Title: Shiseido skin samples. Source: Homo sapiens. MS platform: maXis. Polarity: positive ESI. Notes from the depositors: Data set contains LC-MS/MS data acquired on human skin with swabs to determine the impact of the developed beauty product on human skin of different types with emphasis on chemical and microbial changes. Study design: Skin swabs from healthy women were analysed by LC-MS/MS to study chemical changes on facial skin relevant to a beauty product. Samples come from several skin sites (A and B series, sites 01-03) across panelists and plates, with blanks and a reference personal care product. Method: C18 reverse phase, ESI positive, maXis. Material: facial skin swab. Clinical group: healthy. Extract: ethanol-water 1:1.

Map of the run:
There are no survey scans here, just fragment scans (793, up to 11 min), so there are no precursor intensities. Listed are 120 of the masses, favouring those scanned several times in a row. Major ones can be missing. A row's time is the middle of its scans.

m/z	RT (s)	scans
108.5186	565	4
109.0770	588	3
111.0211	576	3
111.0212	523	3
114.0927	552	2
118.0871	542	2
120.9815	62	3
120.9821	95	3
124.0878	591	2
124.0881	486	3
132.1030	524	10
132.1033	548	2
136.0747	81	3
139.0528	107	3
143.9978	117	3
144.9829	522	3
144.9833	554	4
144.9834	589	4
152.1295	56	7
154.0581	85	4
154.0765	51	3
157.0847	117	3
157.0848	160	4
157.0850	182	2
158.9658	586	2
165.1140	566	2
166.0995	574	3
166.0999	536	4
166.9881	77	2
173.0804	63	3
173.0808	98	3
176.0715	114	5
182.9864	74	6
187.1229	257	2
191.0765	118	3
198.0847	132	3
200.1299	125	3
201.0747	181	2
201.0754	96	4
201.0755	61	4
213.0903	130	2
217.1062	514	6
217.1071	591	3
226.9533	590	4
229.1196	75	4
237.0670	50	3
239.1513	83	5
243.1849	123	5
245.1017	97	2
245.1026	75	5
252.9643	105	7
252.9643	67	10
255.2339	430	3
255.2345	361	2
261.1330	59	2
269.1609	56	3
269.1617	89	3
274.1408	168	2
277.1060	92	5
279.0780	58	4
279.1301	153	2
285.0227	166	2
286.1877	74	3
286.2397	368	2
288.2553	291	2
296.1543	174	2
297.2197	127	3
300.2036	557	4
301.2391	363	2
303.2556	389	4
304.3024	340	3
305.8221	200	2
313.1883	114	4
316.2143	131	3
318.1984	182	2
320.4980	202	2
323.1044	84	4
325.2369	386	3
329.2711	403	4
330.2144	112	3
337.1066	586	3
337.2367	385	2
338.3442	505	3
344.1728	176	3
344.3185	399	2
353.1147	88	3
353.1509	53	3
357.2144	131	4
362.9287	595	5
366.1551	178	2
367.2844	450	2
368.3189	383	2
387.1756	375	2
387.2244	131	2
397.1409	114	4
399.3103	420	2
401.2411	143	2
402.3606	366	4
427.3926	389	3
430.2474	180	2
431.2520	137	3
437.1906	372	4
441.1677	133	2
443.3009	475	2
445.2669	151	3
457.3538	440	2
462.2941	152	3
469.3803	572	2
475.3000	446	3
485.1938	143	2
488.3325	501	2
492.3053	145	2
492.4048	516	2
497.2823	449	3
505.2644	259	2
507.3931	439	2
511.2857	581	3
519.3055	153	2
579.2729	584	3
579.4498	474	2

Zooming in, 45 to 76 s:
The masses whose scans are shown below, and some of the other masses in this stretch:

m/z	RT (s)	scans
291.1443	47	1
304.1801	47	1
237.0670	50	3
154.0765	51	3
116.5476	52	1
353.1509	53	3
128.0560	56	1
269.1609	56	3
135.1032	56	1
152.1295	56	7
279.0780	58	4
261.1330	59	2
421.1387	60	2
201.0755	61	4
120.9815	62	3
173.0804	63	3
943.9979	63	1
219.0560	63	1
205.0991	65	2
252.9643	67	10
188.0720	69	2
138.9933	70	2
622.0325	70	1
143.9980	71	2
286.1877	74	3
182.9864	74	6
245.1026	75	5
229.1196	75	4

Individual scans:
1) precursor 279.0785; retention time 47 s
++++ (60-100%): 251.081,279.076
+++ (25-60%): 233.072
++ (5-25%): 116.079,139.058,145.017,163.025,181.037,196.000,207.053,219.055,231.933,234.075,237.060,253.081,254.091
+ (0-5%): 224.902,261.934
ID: Tentative composition C16H11N2O3+. A better scan would help confirm this. Estimated probability 0.73.
Assigned peaks:
- m/z 279.076 precursor
- m/z 251.081 C15H11N2O2+ loss of CO
- m/z 233.072 C15H9N2O+ loss of CH2O2

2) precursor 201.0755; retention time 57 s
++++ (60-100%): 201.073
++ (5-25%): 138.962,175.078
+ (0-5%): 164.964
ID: Likely inorganic or metal-containing ion. A better scan would help confirm this. Estimated probability 0.78.

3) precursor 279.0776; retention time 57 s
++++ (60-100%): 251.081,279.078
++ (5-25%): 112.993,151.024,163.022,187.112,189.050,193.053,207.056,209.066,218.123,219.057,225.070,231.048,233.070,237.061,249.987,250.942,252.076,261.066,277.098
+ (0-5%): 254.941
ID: Tentative composition C16H11N2O3+. A better scan would help confirm this. Estimated probability 0.74.
Assigned peaks:
- m/z 279.078 precursor
- m/z 261.066 C16H9N2O2+ loss of H2O
- m/z 251.081 C15H11N2O2+ loss of CO
- m/z 233.070 C15H9N2O+ loss of CH2O2
- m/z 207.056 C13H7N2O+ loss of C3H4O2

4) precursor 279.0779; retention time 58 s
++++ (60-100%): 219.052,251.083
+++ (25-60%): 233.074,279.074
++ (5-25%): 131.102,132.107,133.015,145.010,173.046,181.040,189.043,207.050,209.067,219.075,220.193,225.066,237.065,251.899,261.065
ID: Tentative composition C16H11N2O3+. A better scan would help confirm this.

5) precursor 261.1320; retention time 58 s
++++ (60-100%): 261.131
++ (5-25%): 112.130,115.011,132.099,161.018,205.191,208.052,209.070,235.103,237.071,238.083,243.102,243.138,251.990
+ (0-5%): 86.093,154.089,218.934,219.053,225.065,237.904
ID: Tentative composition C10H22NaO6+. This ion alone may not settle the call.

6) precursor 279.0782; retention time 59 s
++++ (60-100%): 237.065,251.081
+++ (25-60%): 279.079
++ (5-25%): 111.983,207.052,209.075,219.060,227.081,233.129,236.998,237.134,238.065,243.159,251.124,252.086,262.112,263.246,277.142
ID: Tentative composition C16H11N2O3+. A better scan would help confirm this. Estimated probability 0.73.
Assigned peaks:
- m/z 279.079 precursor
- m/z 251.081 C15H11N2O2+ loss of CO
- m/z 237.065 C14H9N2O2+ loss of C2H2O

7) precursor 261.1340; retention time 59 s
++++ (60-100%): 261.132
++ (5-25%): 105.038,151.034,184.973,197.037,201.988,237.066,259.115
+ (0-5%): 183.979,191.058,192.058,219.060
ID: Tentative composition C10H22NaO6+. This ion alone may not settle the call.

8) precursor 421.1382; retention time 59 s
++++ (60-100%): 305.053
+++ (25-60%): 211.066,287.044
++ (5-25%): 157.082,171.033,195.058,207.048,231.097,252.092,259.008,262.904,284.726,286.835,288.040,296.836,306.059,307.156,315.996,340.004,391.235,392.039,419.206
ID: Tentative composition C21H22N2NaO6+. This ion alone may not settle the call. Estimated probability 0.56.
Assigned peaks:
- m/z 305.053 C15H10N2NaO4+ loss of C6H12O2
- m/z 157.082 C6H14NaO3+

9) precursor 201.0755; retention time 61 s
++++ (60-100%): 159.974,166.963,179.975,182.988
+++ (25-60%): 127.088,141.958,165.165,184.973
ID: Likely inorganic or metal-containing ion. A better scan would help confirm this. Estimated probability 0.78.

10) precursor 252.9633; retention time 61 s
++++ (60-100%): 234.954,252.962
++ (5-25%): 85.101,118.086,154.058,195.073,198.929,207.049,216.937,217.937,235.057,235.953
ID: Likely inorganic or metal-containing ion. A better scan would help confirm this. Estimated probability 0.78.

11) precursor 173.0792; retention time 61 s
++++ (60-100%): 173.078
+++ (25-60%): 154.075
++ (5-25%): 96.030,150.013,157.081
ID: Tentative composition C6H14NaO4+. This ion alone may not settle the call.

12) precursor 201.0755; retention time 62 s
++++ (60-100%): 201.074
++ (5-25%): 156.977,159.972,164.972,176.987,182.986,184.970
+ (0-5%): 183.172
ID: Likely inorganic or metal-containing ion. A better scan would help confirm this. Estimated probability 0.70.

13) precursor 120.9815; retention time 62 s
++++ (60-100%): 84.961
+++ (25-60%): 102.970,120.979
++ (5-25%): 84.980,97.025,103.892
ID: Neutral losses: H2O to 102.970, 2 H2O to 84.961.

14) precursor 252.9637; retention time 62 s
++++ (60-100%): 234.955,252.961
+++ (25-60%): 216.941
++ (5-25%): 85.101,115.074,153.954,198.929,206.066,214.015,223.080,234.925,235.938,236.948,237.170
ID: Likely inorganic or metal-containing ion. Estimated probability 0.80.

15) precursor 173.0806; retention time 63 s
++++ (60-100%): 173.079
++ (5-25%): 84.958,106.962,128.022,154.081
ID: Tentative composition C6H14NaO4+. This ion alone may not settle the call.

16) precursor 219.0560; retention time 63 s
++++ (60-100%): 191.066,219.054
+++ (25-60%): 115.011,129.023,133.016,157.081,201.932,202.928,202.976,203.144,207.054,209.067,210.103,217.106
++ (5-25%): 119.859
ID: Tentative composition C14H7N2O+. This ion alone may not settle the call. Much of the strong signal is not assigned to this ion.

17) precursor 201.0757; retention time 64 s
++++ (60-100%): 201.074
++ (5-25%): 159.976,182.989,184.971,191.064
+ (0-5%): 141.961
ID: Likely inorganic or metal-containing ion. A better scan would help confirm this. Estimated probability 0.78.

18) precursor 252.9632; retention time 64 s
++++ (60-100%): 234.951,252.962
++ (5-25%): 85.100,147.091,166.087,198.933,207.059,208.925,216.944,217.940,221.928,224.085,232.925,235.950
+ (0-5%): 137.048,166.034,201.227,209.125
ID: Likely inorganic or metal-containing ion. Estimated probability 0.80.

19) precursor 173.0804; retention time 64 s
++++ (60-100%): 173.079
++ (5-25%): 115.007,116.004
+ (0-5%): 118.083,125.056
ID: Tentative composition C6H14NaO4+. This ion alone may not settle the call.

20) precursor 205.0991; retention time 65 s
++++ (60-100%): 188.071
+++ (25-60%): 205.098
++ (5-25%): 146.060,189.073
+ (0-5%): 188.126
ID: Likely Tryptophan, NC(Cc1c[nH]c2ccccc12)C(=O)O (C11H12N2O2, [M+H]+). A better scan would help confirm this. Estimated probability 0.70.
Assigned peaks:
- m/z 205.098 precursor
- m/z 188.071 C11H10NO2+ loss of NH3
- m/z 146.060 C9H8NO+ loss of C2H5NO
Chance of each structure for C11H12N2O2 [M+H]+:
- Tryptophan, NC(Cc1c[nH]c2ccccc12)C(=O)O: 0.70
- not listed: 0.30

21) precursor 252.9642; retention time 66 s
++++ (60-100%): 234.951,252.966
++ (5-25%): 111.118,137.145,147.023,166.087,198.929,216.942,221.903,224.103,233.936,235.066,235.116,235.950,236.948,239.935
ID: Likely inorganic or metal-containing ion. A better scan would help confirm this. Estimated probability 0.78.

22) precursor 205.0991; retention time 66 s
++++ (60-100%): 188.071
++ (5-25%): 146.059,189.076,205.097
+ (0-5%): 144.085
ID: [M+H]+ of C11H12N2O2; best candidate, uncertain: Tryptophan, NC(Cc1c[nH]c2ccccc12)C(=O)O. A better scan would help confirm this. Estimated probability 0.69.
Assigned peaks:
- m/z 205.097 precursor
- m/z 188.071 C11H10NO2+ loss of NH3
- m/z 146.059 C9H8NO+ loss of C2H5NO
Chance of each structure for C11H12N2O2 [M+H]+:
- Tryptophan, NC(Cc1c[nH]c2ccccc12)C(=O)O: 0.69
- not listed: 0.31

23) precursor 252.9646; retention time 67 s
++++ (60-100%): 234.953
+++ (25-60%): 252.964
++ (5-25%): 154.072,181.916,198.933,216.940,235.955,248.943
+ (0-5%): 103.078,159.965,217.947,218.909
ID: Likely inorganic or metal-containing ion. Estimated probability 0.80.

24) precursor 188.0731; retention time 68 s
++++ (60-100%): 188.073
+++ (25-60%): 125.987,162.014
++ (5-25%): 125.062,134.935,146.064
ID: Elutes with scan 20, and together they fit one molecule, C11H12N2O2, as [M+H]+ there and [M+H-NH3]+ here. The ion is then C11H10NO2+.

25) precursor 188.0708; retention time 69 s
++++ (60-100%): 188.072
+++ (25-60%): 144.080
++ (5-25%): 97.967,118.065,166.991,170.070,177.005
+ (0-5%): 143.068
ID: Appears at about the same time as scan 20, and together they fit one molecule, C11H12N2O2, as [M+H]+ there and [M+H-NH3]+ here. So this ion is probably C11H10NO2+.

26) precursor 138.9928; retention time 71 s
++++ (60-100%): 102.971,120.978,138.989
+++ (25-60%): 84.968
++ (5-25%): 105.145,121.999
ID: Reads as calcium adduct ion (CaCH7O5+). Estimated probability 0.79.

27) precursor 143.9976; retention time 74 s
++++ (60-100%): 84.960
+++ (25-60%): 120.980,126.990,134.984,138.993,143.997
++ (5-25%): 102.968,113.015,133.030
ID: Likely inorganic or metal-containing ion. A better scan would help confirm this. Estimated probability 0.63.

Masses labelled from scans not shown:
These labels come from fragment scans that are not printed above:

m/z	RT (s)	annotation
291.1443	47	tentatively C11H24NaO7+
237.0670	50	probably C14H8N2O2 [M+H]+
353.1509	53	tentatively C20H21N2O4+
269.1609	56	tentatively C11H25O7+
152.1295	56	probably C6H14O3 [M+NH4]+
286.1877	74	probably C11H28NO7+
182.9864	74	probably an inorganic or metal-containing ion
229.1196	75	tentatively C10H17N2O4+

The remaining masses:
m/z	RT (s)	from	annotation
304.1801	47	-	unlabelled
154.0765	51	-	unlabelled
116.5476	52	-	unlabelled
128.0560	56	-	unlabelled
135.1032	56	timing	probably [M+H]+ of the molecule that gives 152.1295 (C6H14O3)
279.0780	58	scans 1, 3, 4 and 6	tentatively C16H11N2O3+
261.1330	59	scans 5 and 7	tentatively C10H22NaO6+
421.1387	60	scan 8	tentatively C21H22N2NaO6+
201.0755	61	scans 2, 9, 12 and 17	probably an inorganic or metal-containing ion
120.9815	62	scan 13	unlabelled
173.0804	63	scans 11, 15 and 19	tentatively C6H14NaO4+
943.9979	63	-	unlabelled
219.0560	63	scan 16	tentatively C14H7N2O+ (the spectrum may be mixed)
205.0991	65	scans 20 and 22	likely Tryptophan, C11H12N2O2 [M+H]+
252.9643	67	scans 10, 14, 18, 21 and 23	probably an inorganic or metal-containing ion
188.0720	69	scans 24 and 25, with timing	probably [M+H-NH3]+ of the molecule that gives 205.0991 (likely Tryptophan)
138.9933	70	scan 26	probably a calcium adduct ion
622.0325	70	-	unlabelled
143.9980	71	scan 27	probably an inorganic or metal-containing ion
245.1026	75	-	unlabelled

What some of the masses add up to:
- At 56 s, 2 masses probably come from one molecule, C6H14O3: 152.1295 [M+NH4]+ and 135.1032 [M+H]+.
- At 65 s, 2 masses probably come from one molecule, likely Tryptophan (C11H12N2O2): 205.0991 [M+H]+ and 188.0720 [M+H-NH3]+.